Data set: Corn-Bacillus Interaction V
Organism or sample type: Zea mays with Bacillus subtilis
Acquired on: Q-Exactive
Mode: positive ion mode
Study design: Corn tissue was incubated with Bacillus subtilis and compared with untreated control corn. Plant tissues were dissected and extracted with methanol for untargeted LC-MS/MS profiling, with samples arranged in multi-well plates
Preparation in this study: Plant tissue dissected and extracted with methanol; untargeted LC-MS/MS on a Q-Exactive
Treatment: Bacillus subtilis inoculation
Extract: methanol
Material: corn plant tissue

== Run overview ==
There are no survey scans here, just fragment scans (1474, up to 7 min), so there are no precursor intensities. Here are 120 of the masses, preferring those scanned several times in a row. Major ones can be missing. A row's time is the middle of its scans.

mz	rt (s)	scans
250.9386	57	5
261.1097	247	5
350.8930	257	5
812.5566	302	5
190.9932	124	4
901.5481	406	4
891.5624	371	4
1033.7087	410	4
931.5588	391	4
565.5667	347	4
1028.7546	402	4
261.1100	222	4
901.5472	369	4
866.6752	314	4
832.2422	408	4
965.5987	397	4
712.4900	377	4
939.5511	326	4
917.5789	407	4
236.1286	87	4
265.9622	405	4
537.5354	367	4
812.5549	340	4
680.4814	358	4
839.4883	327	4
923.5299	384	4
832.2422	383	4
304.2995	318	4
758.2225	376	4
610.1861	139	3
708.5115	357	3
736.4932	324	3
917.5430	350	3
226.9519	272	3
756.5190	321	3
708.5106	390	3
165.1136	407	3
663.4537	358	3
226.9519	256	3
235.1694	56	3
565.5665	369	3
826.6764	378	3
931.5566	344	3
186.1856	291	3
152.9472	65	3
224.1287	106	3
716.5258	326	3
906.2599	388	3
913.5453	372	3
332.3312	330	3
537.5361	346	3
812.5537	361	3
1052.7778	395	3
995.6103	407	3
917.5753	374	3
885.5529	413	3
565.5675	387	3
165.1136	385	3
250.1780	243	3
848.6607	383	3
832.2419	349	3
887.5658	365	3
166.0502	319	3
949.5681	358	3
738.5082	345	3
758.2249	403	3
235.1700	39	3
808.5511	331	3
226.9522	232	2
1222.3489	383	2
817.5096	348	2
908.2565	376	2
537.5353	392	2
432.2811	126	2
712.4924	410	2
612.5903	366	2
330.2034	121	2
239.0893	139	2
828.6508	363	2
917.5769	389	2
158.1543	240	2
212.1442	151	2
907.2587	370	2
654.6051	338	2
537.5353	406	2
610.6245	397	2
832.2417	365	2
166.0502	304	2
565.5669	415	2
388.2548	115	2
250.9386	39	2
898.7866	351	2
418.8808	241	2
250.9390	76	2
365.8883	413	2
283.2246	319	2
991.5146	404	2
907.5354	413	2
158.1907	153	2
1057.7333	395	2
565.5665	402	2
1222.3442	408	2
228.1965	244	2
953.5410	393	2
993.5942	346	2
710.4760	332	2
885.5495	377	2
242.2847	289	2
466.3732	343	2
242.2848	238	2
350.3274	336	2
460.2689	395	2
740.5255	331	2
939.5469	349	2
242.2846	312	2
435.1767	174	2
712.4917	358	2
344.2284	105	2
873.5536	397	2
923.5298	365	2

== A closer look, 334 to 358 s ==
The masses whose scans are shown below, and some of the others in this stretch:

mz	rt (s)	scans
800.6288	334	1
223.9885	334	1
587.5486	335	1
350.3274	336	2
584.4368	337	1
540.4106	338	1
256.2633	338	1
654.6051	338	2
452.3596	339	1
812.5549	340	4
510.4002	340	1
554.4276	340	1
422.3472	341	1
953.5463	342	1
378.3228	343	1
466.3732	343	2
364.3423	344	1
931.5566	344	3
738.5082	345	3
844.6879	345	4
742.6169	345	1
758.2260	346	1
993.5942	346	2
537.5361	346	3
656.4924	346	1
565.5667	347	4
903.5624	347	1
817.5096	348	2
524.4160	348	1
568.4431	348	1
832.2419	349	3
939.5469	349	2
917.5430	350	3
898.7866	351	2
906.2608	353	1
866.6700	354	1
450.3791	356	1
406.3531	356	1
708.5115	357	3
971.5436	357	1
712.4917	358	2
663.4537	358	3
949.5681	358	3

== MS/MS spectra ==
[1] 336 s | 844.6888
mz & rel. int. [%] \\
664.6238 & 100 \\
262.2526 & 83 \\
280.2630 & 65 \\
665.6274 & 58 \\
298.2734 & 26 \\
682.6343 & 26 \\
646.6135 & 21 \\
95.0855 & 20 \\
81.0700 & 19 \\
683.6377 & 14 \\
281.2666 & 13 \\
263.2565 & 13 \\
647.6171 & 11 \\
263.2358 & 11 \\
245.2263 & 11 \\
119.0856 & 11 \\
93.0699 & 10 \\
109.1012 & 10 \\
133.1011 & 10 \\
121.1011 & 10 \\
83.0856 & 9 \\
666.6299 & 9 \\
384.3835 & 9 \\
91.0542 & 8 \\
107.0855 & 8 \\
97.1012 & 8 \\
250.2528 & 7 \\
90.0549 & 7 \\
A weak lead: HexCer 42:1;O4, C48H93NO10, [M+H]+.
Peak assignments:
81.0700 = C6H9+
83.0856 = C6H11+
90.0549 = C3H8NO2+
91.0542 = C7H7+
93.0699 = C7H9+
95.0855 = C7H11+
97.1012 = C7H13+
107.0855 = C8H11+
109.1012 = C8H13+
119.0856 = C9H11+
121.1011 = C9H13+
133.1011 = C10H13+
245.2263 = C18H29+
250.2528 = C17H32N+
262.2526 = C18H32N+
263.2358 = C18H31O+
280.2630 = C18H34NO+
298.2734 = C18H36NO2+
384.3835 = C24H50NO2+
646.6135 = C42H80NO3+ loss of C6H14O7
664.6238 = C42H82NO4+ loss of C6H12O6
665.6274 = C46H81O2+
682.6343 = C42H84NO5+ loss of C6H10O5
683.6377 = C46H83O3+

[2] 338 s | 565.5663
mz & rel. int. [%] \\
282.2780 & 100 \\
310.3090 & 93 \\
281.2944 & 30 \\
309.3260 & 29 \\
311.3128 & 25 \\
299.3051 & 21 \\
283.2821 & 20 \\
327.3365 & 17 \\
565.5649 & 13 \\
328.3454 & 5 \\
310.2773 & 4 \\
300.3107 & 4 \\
[M+H]+ of C36H72N2O2; probably N-[2-(hexadecanoylamino)ethyl]octadecanamide, CCCCCCCCCCCCCCCCCC(=O)NCCNC(=O)CCCCCCCCCCCCCCC or a near isomer. Class: Fatty Acyls.
Peak assignments:
281.2944 = C18H37N2+
282.2780 = C18H36NO+
299.3051 = C18H39N2O+
309.3260 = C20H41N2+
310.3090 = C20H40NO+
327.3365 = C20H43N2O+
565.5649 = C36H73N2O2+ (precursor)

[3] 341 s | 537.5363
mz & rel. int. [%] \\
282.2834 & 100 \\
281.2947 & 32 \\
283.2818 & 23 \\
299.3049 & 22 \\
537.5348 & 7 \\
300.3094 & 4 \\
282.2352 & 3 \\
Composition C34H69N2O2+; not identified further. This scan alone may not settle the call. Some main peaks are unassigned, so the spectrum may be mixed.

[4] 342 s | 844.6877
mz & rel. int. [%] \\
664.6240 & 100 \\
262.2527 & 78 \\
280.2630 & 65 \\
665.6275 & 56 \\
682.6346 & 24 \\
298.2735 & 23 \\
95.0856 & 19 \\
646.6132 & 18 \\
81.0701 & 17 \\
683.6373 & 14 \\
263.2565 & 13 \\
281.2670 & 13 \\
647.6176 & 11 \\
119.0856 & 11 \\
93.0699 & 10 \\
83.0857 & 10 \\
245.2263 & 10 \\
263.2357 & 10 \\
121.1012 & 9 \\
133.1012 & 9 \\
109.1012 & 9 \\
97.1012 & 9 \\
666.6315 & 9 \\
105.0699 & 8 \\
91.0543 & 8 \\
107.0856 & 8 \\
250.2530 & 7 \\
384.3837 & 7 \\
A weak lead: HexCer 42:1;O4, C48H93NO10, [M+H]+.
Peak assignments:
81.0701 = C6H9+
83.0857 = C6H11+
91.0543 = C7H7+
93.0699 = C7H9+
95.0856 = C7H11+
97.1012 = C7H13+
105.0699 = C8H9+
107.0856 = C8H11+
109.1012 = C8H13+
119.0856 = C9H11+
121.1012 = C9H13+
133.1012 = C10H13+
245.2263 = C18H29+
250.2530 = C17H32N+
262.2527 = C18H32N+
263.2357 = C18H31O+
280.2630 = C18H34NO+
298.2735 = C18H36NO2+
384.3837 = C24H50NO2+
646.6132 = C42H80NO3+ loss of C6H14O7
664.6240 = C42H82NO4+ loss of C6H12O6
665.6275 = C46H81O2+
682.6346 = C42H84NO5+ loss of C6H10O5
683.6373 = C46H83O3+

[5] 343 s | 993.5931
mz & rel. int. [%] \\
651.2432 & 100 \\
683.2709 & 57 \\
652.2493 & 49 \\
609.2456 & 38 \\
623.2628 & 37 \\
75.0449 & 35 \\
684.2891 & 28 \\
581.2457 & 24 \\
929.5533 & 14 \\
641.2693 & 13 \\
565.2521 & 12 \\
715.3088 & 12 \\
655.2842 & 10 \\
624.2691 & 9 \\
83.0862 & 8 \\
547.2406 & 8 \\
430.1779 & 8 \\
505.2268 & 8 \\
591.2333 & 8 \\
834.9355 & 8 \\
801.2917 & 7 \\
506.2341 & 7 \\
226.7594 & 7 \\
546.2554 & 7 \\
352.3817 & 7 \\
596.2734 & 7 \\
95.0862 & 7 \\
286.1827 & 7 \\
Unknown.

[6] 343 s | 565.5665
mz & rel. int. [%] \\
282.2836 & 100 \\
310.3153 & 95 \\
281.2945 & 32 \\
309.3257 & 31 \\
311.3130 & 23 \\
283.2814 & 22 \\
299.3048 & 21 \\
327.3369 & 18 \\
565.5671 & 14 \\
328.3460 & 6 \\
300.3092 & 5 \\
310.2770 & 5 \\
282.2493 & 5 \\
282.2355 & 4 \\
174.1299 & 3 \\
Composition C36H73N2O2+; not identified further. This scan alone may not settle the call. Some main peaks are unassigned, so the spectrum may be mixed.

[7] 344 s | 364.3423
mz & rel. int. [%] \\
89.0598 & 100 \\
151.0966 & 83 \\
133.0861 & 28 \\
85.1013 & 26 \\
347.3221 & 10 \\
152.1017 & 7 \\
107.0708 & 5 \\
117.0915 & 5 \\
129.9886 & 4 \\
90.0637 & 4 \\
Tentatively 2-[2-(2-tetradecoxyethoxy)ethoxy]ethanol, CCCCCCCCCCCCCCOCCOCCOCCO or a related isomer (C20H42O4, [M+NH4]+). Class: Organooxygen compounds.
Peak assignments:
85.1013 = C6H13+
107.0708 = C4H11O3+
117.0915 = C6H13O2+
151.0966 = C6H15O4+

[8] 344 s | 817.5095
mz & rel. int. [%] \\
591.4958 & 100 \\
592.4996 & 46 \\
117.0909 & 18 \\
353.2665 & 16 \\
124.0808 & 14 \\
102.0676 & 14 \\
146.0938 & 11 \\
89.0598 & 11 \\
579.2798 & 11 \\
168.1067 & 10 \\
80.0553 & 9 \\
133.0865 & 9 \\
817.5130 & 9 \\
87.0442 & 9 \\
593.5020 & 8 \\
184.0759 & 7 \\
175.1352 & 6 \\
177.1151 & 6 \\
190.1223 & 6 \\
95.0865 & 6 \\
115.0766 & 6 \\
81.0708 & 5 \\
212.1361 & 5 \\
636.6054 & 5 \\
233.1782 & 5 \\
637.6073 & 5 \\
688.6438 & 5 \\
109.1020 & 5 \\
Likely the lipid SQDG 32:0 (C41H78O12S, [M+Na]+). This ion alone may not settle the call.
Peak assignments:
81.0708 = C6H9+
87.0442 = C4H7O2+
95.0865 = C7H11+
109.1020 = C8H13+
117.0909 = C6H13O2+
353.2665 = C19H38NaO4+
579.2798 = C25H48NaO11S+
817.5130 = C41H78NaO12S+ (precursor)

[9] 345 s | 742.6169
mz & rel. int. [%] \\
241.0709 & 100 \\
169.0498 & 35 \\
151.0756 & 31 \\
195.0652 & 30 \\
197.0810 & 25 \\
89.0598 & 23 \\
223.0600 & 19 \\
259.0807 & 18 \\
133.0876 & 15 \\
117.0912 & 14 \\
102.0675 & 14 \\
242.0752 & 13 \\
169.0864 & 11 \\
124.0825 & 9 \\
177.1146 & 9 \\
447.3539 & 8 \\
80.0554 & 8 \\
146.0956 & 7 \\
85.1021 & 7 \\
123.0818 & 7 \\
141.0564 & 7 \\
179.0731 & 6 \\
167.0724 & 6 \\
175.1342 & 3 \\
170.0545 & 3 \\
No annotation.

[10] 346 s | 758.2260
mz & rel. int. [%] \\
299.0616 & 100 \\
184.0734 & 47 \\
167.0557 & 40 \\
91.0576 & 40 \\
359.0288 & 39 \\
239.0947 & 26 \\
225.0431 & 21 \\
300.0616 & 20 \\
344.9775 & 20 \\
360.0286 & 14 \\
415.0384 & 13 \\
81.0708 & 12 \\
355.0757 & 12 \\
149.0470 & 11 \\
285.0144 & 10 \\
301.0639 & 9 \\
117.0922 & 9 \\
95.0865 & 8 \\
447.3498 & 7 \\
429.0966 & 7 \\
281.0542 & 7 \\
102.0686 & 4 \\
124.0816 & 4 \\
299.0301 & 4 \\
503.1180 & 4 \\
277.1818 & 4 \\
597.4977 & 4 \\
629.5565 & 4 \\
Likely siloxane background ion.

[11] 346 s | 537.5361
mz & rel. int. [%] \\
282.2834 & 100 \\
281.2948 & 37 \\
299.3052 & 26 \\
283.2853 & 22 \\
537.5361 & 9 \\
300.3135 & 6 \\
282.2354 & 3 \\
Composition C34H69N2O2+; not identified further. This scan alone may not settle the call. Some main peaks are unassigned, so the spectrum may be mixed.

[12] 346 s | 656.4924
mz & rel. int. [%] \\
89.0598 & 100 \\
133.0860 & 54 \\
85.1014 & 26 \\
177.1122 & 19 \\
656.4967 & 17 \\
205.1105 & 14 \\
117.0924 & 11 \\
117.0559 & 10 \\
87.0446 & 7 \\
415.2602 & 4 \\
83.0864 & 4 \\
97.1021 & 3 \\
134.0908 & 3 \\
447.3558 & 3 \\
Ion C33H70NO11+, likely [M+NH4]+ of C33H66O11; structure open.
Ranked candidates for C33H66O11 [M+NH4]+:
CCCCCCCCCCCCCOCCOCCOCCOCCOCCOCCOCCOCCOCCC(=O)OC, p=0.24
CCCCCCCCCCCCOCCOCCOCCOCCOCCOCCOCCOCCOCCC(=O)OCC, p=0.22
CCCCCCCCCCCCCOCCOCCOCCOCCOCCOCCOCCOCCOCCOC(C)=O, p=0.07
CCCCCCCCCCOCCOCCOCCOCCOCCOCCOCCOCCOCCC(=O)OC(C)(C)C, p=0.04
other, p=0.43
Peak assignments:
85.1014 = C6H13+
87.0446 = C4H7O2+
89.0598 = C4H9O2+
133.0860 = C6H13O3+
177.1122 = C8H17O4+
205.1105 = C12H15NO2+•
656.4967 = C33H70NO11+ (precursor)

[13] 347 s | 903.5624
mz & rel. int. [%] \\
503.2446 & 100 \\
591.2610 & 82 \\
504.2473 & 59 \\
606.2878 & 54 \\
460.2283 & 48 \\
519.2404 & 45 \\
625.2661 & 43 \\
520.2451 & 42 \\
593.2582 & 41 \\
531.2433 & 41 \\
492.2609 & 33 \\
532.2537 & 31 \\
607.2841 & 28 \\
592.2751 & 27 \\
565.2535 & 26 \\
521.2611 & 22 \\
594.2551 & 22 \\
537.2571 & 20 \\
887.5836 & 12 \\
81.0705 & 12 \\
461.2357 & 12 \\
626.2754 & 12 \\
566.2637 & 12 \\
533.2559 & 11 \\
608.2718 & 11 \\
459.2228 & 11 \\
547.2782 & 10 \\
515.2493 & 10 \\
Tentative composition C55H75N4O7+. This scan alone may not settle the call.
Ranked candidates for C55H74N4O7 [M+H]+:
C=Cc1c(C)c2cc3nc(c4c5nc(cc6[nH]c(cc1[nH]2)c(C)c6CC)C(C)=C5C(=O)OC4(O)C(=O)OC)C(CCC(=O)OCC=C(C)CCCC(C)CCCC(C)CCCC(C)C)C3C, p=0.10
other, p=0.90
Peak assignments:
81.0705 = C6H9+
459.2228 = C23H31N4O6+
460.2283 = C32H30NO2+
461.2357 = C30H29N4O+
504.2473 = C29H34N3O5+
515.2493 = C26H35N4O7+
520.2451 = C29H34N3O6+
531.2433 = C35H33NO4+•
537.2571 = C30H37N2O7+
547.2782 = C32H39N2O6+
566.2637 = C34H36N3O5+
591.2610 = C35H35N4O5+
606.2878 = C38H40NO6+
607.2841 = C37H39N2O6+
625.2661 = C35H37N4O7+
626.2754 = C35H38N4O7+•

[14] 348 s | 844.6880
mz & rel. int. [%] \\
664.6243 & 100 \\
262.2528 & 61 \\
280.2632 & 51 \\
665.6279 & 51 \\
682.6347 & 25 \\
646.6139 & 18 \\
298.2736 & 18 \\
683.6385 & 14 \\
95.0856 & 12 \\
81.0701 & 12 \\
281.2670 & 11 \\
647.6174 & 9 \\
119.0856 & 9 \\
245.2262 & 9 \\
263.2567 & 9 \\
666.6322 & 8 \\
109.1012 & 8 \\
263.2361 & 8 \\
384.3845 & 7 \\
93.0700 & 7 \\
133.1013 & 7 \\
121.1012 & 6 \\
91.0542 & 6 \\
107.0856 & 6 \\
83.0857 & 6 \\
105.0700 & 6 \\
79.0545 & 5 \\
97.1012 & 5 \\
A weak lead: HexCer 42:1;O4, C48H93NO10, [M+H]+.
Peak assignments:
79.0545 = C6H7+
81.0701 = C6H9+
83.0857 = C6H11+
91.0542 = C7H7+
93.0700 = C7H9+
95.0856 = C7H11+
97.1012 = C7H13+
105.0700 = C8H9+
107.0856 = C8H11+
109.1012 = C8H13+
119.0856 = C9H11+
121.1012 = C9H13+
133.1013 = C10H13+
245.2262 = C18H29+
262.2528 = C18H32N+
263.2361 = C18H31O+
280.2632 = C18H34NO+
298.2736 = C18H36NO2+
384.3845 = C24H50NO2+
646.6139 = C42H80NO3+ loss of C6H14O7
664.6243 = C42H82NO4+ loss of C6H12O6
682.6347 = C42H84NO5+ loss of C6H10O5

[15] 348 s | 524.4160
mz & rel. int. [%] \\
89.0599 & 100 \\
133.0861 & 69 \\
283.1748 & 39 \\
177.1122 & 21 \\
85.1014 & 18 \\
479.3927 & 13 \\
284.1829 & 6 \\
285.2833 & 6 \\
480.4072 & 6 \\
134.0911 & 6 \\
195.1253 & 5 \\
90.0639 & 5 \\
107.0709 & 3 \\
Ion C27H58NO8+, likely [M+NH4]+ of C27H54O8; structure open.
Peak assignments:
85.1014 = C6H13+
283.1748 = C12H27O7+
479.3927 = C26H55O7+ loss of CH3NO

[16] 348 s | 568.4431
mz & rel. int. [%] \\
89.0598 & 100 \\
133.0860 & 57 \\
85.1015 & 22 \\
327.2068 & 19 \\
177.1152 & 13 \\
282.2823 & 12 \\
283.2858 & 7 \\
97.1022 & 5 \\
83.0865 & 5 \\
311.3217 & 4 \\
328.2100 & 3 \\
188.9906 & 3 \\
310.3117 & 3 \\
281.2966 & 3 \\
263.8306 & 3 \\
Tentative composition C29H62NO9+.
Peak assignments:
83.0865 = C6H11+
85.1015 = C6H13+
89.0598 = C4H9O2+
97.1022 = C7H13+
133.0860 = C6H13O3+
177.1152 = C11H15NO+•

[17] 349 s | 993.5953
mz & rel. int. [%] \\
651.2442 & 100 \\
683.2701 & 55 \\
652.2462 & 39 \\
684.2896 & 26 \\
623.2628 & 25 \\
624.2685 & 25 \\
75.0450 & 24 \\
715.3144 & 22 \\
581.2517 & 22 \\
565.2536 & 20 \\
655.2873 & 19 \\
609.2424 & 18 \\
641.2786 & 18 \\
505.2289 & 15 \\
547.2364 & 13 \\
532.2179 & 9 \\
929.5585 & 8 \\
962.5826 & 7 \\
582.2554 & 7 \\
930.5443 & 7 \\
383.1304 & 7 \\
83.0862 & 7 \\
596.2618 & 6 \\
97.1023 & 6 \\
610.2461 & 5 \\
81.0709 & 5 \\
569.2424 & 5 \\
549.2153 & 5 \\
Unassigned.

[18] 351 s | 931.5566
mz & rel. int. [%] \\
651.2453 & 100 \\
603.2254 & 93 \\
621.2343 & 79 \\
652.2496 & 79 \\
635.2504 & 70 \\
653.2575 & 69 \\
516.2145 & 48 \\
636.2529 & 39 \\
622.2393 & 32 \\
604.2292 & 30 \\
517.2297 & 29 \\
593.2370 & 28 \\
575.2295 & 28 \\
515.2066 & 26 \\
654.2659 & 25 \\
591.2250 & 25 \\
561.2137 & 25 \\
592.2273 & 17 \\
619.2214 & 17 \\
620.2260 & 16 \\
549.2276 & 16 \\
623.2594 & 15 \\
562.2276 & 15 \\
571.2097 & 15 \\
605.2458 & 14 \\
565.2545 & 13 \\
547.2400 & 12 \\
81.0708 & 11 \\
No annotation.

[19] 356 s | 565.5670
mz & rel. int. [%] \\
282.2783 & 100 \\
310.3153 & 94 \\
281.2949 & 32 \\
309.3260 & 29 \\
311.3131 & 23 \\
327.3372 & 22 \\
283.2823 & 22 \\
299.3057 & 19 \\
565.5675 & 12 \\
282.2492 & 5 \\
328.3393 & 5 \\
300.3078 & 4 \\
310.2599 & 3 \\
[M+H]+ of C36H72N2O2; probably N-[2-(hexadecanoylamino)ethyl]octadecanamide, CCCCCCCCCCCCCCCCCC(=O)NCCNC(=O)CCCCCCCCCCCCCCC or a near isomer. Class: Fatty Acyls.
Peak assignments:
281.2949 = C18H37N2+
282.2783 = C18H36NO+
299.3057 = C18H39N2O+
309.3260 = C20H41N2+
327.3372 = C20H43N2O+
565.5675 = C36H73N2O2+ (precursor)

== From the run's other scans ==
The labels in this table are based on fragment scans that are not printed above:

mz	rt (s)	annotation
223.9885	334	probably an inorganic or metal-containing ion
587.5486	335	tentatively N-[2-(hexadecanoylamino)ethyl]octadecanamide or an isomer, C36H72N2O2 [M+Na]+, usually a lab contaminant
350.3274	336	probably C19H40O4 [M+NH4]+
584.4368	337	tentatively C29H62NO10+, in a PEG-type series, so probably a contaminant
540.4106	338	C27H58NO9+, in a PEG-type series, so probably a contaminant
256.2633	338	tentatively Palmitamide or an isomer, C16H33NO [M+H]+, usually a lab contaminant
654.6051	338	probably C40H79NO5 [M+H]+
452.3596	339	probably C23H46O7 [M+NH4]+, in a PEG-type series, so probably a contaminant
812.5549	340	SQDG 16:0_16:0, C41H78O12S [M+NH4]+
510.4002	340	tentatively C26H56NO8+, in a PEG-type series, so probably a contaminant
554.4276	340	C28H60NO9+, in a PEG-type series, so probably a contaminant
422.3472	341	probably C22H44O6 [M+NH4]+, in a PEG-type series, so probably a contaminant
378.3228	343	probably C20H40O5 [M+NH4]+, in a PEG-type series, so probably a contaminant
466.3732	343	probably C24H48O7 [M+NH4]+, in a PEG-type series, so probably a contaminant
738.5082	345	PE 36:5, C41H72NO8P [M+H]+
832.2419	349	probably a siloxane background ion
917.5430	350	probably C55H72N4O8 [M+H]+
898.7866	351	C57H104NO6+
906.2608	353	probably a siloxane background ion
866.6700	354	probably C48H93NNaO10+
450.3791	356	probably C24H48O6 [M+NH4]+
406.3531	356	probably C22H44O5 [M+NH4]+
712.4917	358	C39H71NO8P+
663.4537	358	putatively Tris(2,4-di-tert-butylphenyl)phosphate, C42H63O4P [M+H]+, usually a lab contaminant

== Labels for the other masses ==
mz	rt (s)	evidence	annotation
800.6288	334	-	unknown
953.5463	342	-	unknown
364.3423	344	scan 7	tentatively 2-[2-(2-tetradecoxyethoxy)ethoxy]ethanol or an isomer, C20H42O4 [M+NH4]+, usually a lab contaminant
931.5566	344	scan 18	unknown
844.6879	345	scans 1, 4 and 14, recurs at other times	tentatively HexCer 42:1;O4, C48H93NO10 [M+H]+ (perhaps background, or a peak's tail)
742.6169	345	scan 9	unknown
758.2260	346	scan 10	probably a siloxane background ion
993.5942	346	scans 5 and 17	unknown
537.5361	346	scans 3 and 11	probably C34H69N2O2+ (the spectrum may be mixed)
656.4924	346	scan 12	probably C33H66O11 [M+NH4]+
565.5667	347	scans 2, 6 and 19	likely N-[2-(hexadecanoylamino)ethyl]octadecanamide or an isomer, C36H72N2O2 [M+H]+, usually a lab contaminant
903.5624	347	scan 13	tentatively C55H75N4O7+
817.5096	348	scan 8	likely SQDG 32:0, C41H78O12S [M+Na]+
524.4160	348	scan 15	probably C27H54O8 [M+NH4]+, in a PEG-type series, so probably a contaminant
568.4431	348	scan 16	tentatively C29H62NO9+, in a PEG-type series, so probably a contaminant
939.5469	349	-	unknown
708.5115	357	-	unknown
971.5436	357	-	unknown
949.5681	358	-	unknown